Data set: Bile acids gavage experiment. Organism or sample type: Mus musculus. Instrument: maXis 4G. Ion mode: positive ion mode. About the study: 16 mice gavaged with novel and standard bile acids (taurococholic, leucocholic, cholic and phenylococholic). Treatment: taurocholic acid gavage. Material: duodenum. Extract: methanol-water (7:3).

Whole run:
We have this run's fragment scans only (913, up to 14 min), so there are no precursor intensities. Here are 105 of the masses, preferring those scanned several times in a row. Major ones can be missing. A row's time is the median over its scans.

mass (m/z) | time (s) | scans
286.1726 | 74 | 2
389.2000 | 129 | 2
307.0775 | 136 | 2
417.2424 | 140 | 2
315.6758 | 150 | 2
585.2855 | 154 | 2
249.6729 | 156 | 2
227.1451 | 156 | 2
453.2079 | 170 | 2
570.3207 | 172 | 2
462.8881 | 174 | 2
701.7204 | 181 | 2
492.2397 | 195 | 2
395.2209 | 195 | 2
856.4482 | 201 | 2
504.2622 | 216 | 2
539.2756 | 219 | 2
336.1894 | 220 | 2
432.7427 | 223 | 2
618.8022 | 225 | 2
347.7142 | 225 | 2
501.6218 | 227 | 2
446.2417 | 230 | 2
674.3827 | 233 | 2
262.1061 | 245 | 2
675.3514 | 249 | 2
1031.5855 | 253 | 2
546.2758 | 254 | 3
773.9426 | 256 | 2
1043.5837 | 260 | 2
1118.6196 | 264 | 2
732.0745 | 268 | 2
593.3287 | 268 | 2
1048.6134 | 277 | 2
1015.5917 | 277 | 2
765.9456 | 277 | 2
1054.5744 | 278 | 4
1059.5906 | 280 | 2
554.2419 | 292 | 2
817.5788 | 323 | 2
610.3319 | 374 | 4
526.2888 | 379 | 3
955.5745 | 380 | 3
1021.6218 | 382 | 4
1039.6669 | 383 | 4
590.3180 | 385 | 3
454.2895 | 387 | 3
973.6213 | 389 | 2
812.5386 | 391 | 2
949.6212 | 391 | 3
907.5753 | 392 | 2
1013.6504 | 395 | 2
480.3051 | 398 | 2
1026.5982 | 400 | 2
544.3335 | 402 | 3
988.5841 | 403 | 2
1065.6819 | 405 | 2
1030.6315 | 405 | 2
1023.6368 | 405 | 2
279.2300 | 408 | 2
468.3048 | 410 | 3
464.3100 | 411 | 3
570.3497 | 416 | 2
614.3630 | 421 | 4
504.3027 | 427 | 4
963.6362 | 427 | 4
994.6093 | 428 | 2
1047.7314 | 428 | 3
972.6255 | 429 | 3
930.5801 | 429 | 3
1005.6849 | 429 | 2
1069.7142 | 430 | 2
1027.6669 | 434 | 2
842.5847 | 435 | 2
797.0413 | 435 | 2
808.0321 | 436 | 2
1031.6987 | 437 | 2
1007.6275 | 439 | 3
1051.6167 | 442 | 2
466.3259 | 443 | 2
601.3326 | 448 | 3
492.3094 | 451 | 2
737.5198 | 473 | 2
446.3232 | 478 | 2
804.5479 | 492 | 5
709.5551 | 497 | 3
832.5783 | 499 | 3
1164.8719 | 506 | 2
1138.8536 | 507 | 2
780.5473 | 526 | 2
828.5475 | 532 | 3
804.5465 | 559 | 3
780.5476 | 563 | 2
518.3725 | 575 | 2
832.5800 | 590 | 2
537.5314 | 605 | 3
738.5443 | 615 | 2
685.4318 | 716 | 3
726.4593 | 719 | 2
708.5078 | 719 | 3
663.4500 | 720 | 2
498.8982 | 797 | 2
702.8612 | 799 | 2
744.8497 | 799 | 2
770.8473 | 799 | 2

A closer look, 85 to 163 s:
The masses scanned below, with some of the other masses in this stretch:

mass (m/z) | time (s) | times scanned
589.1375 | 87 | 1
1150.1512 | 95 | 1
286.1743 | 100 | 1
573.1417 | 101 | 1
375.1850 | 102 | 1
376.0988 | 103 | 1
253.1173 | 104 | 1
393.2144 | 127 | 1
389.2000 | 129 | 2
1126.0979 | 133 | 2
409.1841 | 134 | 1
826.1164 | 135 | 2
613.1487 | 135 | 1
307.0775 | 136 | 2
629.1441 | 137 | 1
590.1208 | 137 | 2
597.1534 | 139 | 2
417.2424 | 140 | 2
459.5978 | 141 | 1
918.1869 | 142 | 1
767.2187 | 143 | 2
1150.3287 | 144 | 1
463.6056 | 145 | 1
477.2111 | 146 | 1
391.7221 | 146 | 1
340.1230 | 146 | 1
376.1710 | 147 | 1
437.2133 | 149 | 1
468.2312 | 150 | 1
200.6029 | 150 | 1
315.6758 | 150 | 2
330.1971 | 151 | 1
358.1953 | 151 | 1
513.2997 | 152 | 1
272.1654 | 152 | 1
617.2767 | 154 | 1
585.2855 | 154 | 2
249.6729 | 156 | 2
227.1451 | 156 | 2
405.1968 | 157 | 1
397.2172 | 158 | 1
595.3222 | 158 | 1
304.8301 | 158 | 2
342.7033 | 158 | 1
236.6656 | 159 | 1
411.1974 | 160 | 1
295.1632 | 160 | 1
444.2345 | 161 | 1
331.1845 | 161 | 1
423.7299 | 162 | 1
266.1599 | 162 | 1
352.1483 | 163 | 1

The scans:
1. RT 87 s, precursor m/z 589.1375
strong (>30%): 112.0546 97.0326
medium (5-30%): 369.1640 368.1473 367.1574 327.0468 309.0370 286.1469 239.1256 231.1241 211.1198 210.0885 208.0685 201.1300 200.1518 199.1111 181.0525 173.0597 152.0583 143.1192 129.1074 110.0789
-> Ion formula probably C19H26N8O12P+. Some main peaks are unassigned, so the spectrum may be mixed.

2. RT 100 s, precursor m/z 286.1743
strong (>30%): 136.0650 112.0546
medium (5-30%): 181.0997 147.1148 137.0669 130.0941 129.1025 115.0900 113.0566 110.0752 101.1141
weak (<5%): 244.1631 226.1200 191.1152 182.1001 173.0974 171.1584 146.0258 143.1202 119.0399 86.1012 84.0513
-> Ion formula probably C13H24N3O4+. This spectrum alone may not be enough to confirm it. Some main peaks are unassigned, so the spectrum may be mixed.

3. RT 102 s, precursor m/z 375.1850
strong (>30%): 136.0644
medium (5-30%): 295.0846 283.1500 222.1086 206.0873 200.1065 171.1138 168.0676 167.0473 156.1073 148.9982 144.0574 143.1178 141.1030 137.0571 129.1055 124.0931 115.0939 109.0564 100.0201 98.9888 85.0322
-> Small ions: 171.1138 C8H15N2O2+, 141.1030 C7H13N2O+. No formula scored well. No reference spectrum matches.

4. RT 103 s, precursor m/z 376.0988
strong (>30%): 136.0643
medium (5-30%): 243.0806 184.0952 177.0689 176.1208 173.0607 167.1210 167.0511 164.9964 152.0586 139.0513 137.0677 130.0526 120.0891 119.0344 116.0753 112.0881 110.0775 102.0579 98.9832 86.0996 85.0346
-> Ion C12H19N5O7P+, likely [M+H]+ of C12H18N5O7P; structure open. This scan alone may not settle the call. Confidence 0.72.
Possible structures for C12H18N5O7P [M+H]+ (probability): 0.19 CCOP(=O)(O)OCC1OC(n2cnc3c(N)ncnc32)C(O)C1O; 0.81 something else
Assigned peaks: 112.0881 C5H10N3+; 119.0344 C4H7O4+; 139.0513 C6H7N2O2+; 177.0689 C7H14O3P+

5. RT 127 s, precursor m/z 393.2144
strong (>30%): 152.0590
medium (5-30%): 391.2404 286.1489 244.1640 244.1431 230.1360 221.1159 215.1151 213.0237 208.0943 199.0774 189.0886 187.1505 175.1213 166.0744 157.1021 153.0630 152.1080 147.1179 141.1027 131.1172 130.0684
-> Ion formula probably C24H29N2O3+. Confidence 0.54.
Possible structures for C24H28N2O3 [M+H]+ (probability): 0.16 CCC1(C(=O)O)CC1C(=O)N1CCN(C(c2ccccc2)c2ccccc2)CC1; 0.84 something else
Assigned peaks: 141.1027 C7H13N2O+; 147.1179 C11H15+; 152.0590 C7H8N2O2+•; 152.1080 C9H14NO+; 157.1021 C12H13+; 166.0744 C8H10N2O2+•

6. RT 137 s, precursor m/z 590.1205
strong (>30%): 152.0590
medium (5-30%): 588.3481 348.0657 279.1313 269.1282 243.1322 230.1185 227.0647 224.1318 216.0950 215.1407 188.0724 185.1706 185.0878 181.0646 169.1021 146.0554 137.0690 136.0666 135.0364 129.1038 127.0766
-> [M+H]+ of C19H24N7O13P; a weak lead is Nc1nc2c(ncn2C2OC(CO)C(OP(=O)(O)OCC3OC(n4ccc(=O)[nH]c4=O)C(O)C3O)C2O)c(=O)[nH]1 or something close to it. Confidence 0.50. Class: Purine nucleotides.
Possible structures for C19H24N7O13P [M+H]+ (probability): 0.16 Nc1nc2c(ncn2C2OC(CO)C(OP(=O)(O)OCC3OC(n4ccc(=O)[nH]c4=O)C(O)C3O)C2O)c(=O)[nH]1; 0.14 N=c1nc(O)c2ncn(C3OC(COP(=O)(O)OC4C(O)C(CO)OC4n4ccc(O)nc4=O)C(O)C3O)c2[nH]1; 0.08 Nc1nc2c(ncn2C2OC(COP(=O)(O)OC3C(CO)OC(n4ccc(=O)[nH]c4=O)C3O)C(O)C2O)c(=O)[nH]1; 0.03 Nc1nc2c(ncn2C2OC(CO)C(O)C2OP(=O)(O)OC2C(CO)OC(n3ccc(=O)[nH]c3=O)C2O)c(=O)[nH]1; 0.03 Nc1nc2c(ncn2C2OC(CO)C(OP(=O)(O)OC3C(CO)OC(n4ccc(=O)[nH]c4=O)C3O)C2O)c(=O)[nH]1; 0.56 something else
Assigned peaks: 127.0766 C7H11O2+; 169.1021 C13H13+; 215.1407 C10H19N2O3+

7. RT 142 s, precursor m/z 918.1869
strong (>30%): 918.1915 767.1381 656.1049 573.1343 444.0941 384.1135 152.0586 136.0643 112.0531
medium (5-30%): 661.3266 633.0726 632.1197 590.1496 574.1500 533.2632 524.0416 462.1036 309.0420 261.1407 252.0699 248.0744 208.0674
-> Ion formula probably C29H38N13O18P2+. Confidence 0.59.
Possible structures for C29H37N13O18P2 [M+H]+ (probability): 0.15 Nc1ccn(C2OC(COP(=O)(O)OC3C(CO)OC(n4cnc5c(N)ncnc54)C3O)C(OP(=O)(O)OCC3OC(n4cnc5c(=O)[nH]c(N)nc54)C(O)C3O)C2O)c(=O)n1; 0.05 Nc1ccn(C2OC(CO)C(OP(=O)(O)OCC3OC(n4cnc5c(N)ncnc54)C(O)C3OP(=O)(O)OCC3OC(n4cnc5c(=O)[nH]c(N)nc54)C(O)C3O)C2O)c(=O)n1; 0.05 Nc1ccn(C2OC(COP(=O)(O)OC3C(CO)OC(n4cnc5c(N)ncnc54)C3OP(=O)(O)OCC3OC(n4cnc5c(=O)[nH]c(N)nc54)C(O)C3O)C(O)C2O)c(=O)n1; 0.05 Nc1ccn(C2OC(COP(=O)(O)OC3C(COP(=O)(O)OC4C(CO)OC(n5cnc6c(N)ncnc65)C4O)OC(n4cnc5c(=O)[nH]c(N)nc54)C3O)C(O)C2O)c(=O)n1; 0.70 something else

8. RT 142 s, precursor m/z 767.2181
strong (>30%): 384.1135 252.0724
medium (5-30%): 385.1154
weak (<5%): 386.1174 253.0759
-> Tentatively S-N6-succinyladenosine, O=C(O)CC(Nc1ncnc2c1ncn2C1OC(CO)C(O)C1O)C(=O)O (C14H17N5O8, [2M+H]+). Another ion of the same compound would help confirm this. Confidence 0.56.
Assigned peaks: 252.0724 C8H14NO8+

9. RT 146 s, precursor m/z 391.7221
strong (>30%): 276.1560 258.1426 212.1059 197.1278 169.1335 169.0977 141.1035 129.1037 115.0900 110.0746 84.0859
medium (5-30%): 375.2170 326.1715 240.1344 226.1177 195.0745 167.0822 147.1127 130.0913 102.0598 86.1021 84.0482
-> Small ions: 169.0977 C8H13N2O2+, 167.0822 C8H11N2O2+, 147.1127 C6H15N2O2+, 141.1035 C7H13N2O+. No formula scored well. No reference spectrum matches.

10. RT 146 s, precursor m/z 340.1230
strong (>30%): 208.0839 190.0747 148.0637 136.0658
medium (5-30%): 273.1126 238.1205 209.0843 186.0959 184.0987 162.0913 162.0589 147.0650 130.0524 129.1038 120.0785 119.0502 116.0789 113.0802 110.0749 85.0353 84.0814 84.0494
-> Ion formula probably C13H18N5O6+. Confidence 0.56.
Assigned peaks: 84.0814 C5H10N+; 119.0502 C8H7O+; 147.0650 C6H11O4+; 148.0637 C8H8N2O+•; 162.0913 C10H12NO+; 190.0747 C10H10N2O2+•; 208.0839 C8H10N5O2+; 238.1205 C11H16N3O3+

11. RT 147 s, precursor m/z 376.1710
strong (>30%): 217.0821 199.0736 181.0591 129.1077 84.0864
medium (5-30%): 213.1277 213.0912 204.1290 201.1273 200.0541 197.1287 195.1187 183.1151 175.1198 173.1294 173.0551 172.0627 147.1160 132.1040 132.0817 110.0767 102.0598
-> Small ions: 173.1294 C8H17N2O2+, 132.0817 C9H10N+. No formula scored well. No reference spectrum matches.

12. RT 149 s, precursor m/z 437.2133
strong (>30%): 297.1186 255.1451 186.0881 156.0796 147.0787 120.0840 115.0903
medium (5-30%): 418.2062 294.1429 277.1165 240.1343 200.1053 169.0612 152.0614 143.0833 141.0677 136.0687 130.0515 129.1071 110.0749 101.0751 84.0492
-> Small ions: 169.0612 C7H9N2O3+. No formula scored well. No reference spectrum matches.

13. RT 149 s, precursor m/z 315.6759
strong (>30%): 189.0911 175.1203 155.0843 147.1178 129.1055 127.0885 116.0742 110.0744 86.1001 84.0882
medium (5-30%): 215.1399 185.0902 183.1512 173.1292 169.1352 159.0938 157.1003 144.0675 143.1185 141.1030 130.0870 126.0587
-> No formula scored well. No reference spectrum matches.

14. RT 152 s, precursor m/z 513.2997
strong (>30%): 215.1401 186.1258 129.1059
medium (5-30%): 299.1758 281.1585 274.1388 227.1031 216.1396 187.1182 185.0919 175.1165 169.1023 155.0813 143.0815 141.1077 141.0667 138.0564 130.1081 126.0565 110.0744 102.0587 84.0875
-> Ion C23H41N6O7+, likely [M+H]+ of C23H40N6O7; structure open. Confidence 0.75.
Possible structures for C23H40N6O7 [M+H]+ (probability): 0.13 CC(=O)NC(C)C(=O)NCC(=O)NC(CCCCN)C(=O)N1CCCC1C(=O)NC(C(=O)O)C(C)C (in silico); 0.87 something else
Assigned peaks: 138.0564 C7H8NO2+; 141.0667 C6H9N2O2+; 143.0815 C6H11N2O2+; 155.0813 C7H11N2O2+; 169.1023 C13H13+; 185.0919 C8H13N2O3+; 215.1401 C10H19N2O3+; 216.1396 C14H18NO+; 227.1031 C10H15N2O4+; 281.1585 C8H21N6O5+

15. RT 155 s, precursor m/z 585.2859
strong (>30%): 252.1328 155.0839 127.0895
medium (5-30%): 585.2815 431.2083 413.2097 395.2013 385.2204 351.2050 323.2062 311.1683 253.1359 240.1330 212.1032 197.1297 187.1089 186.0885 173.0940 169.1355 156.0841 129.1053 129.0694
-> Ion formula probably C25H41N6O10+. This scan alone may not settle the call. Some main peaks are unassigned, so the spectrum may be mixed.

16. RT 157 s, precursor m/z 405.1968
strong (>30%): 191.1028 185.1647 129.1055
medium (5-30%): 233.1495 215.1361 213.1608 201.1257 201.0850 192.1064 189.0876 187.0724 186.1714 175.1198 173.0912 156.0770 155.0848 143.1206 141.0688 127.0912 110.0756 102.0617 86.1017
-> Small ions: 156.0770 C6H10N3O2+. No formula scored well. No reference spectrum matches.

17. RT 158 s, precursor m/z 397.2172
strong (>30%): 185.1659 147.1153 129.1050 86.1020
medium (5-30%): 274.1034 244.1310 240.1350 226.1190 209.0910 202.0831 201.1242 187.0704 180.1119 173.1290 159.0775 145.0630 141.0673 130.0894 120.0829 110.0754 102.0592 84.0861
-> Small ions: 173.1290 C8H17N2O2+, 159.0775 C6H11N2O3+. No formula scored well. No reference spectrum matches.

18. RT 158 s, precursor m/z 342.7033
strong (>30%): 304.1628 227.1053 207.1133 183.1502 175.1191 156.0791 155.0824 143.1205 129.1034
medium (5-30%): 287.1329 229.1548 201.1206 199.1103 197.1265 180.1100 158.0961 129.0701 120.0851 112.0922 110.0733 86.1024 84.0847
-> Small ions: 129.1034 C6H13N2O+, 129.0701 C10H9+. No formula scored well. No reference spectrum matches.

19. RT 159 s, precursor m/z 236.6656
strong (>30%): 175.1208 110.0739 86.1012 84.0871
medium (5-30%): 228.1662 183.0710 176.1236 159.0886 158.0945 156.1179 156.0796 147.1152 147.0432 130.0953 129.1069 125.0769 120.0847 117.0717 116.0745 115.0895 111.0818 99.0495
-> No formula scored well. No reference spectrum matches.

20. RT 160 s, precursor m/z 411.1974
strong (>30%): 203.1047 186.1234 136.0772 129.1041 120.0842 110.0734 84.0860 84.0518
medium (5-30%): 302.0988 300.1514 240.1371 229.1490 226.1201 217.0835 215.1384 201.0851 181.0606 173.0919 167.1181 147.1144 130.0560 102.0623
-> No formula scored well. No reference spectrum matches.

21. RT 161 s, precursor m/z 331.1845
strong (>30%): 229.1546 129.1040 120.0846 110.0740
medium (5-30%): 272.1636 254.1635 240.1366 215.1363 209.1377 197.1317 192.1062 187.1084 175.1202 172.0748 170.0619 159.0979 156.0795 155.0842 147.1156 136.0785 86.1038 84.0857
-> No formula scored well. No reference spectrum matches.

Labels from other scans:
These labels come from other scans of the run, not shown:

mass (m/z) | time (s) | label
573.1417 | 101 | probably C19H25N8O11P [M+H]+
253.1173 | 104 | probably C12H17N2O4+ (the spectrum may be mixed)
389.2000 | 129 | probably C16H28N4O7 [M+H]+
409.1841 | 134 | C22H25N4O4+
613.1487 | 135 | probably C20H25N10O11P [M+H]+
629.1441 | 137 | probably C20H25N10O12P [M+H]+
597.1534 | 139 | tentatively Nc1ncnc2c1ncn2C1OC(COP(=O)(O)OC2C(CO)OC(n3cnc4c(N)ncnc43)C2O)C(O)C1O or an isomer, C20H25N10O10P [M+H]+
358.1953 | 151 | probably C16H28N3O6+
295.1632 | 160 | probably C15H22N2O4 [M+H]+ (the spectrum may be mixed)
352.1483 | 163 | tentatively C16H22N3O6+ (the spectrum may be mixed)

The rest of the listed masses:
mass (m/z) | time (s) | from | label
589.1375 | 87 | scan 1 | tentatively C19H26N8O12P+ (the spectrum may be mixed)
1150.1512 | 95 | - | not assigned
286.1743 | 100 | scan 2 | tentatively C13H24N3O4+ (the spectrum may be mixed)
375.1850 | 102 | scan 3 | not assigned
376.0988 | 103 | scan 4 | probably C12H18N5O7P [M+H]+
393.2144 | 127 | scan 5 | tentatively C24H29N2O3+
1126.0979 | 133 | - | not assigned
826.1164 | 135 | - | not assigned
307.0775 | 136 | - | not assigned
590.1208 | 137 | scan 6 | tentatively Nc1nc2c(ncn2C2OC(CO)C(OP(=O)(O)OCC3OC(n4ccc(=O)[nH]c4=O)C(O)C3O)C2O)c(=O)[nH]1 or an isomer, C19H24N7O13P [M+H]+
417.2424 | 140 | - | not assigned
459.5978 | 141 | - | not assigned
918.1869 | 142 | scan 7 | tentatively C29H38N13O18P2+
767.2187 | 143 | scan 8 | tentatively S-N6-succinyladenosine, C14H17N5O8 [2M+H]+
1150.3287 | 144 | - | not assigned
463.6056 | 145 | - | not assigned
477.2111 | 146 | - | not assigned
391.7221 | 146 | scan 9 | not assigned
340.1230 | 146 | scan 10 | tentatively C13H18N5O6+
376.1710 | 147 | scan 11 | not assigned
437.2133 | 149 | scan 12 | not assigned
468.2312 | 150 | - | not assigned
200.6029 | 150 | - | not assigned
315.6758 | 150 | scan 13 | not assigned
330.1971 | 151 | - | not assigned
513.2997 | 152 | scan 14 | probably C23H40N6O7 [M+H]+
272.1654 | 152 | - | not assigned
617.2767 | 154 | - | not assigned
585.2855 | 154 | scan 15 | tentatively C25H41N6O10+ (the spectrum may be mixed)
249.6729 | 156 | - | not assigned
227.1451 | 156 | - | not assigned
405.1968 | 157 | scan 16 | not assigned
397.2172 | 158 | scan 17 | not assigned
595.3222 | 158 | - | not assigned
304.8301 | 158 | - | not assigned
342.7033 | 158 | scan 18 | not assigned
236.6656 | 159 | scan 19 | not assigned
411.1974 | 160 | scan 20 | not assigned
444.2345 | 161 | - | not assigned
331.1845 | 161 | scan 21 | not assigned
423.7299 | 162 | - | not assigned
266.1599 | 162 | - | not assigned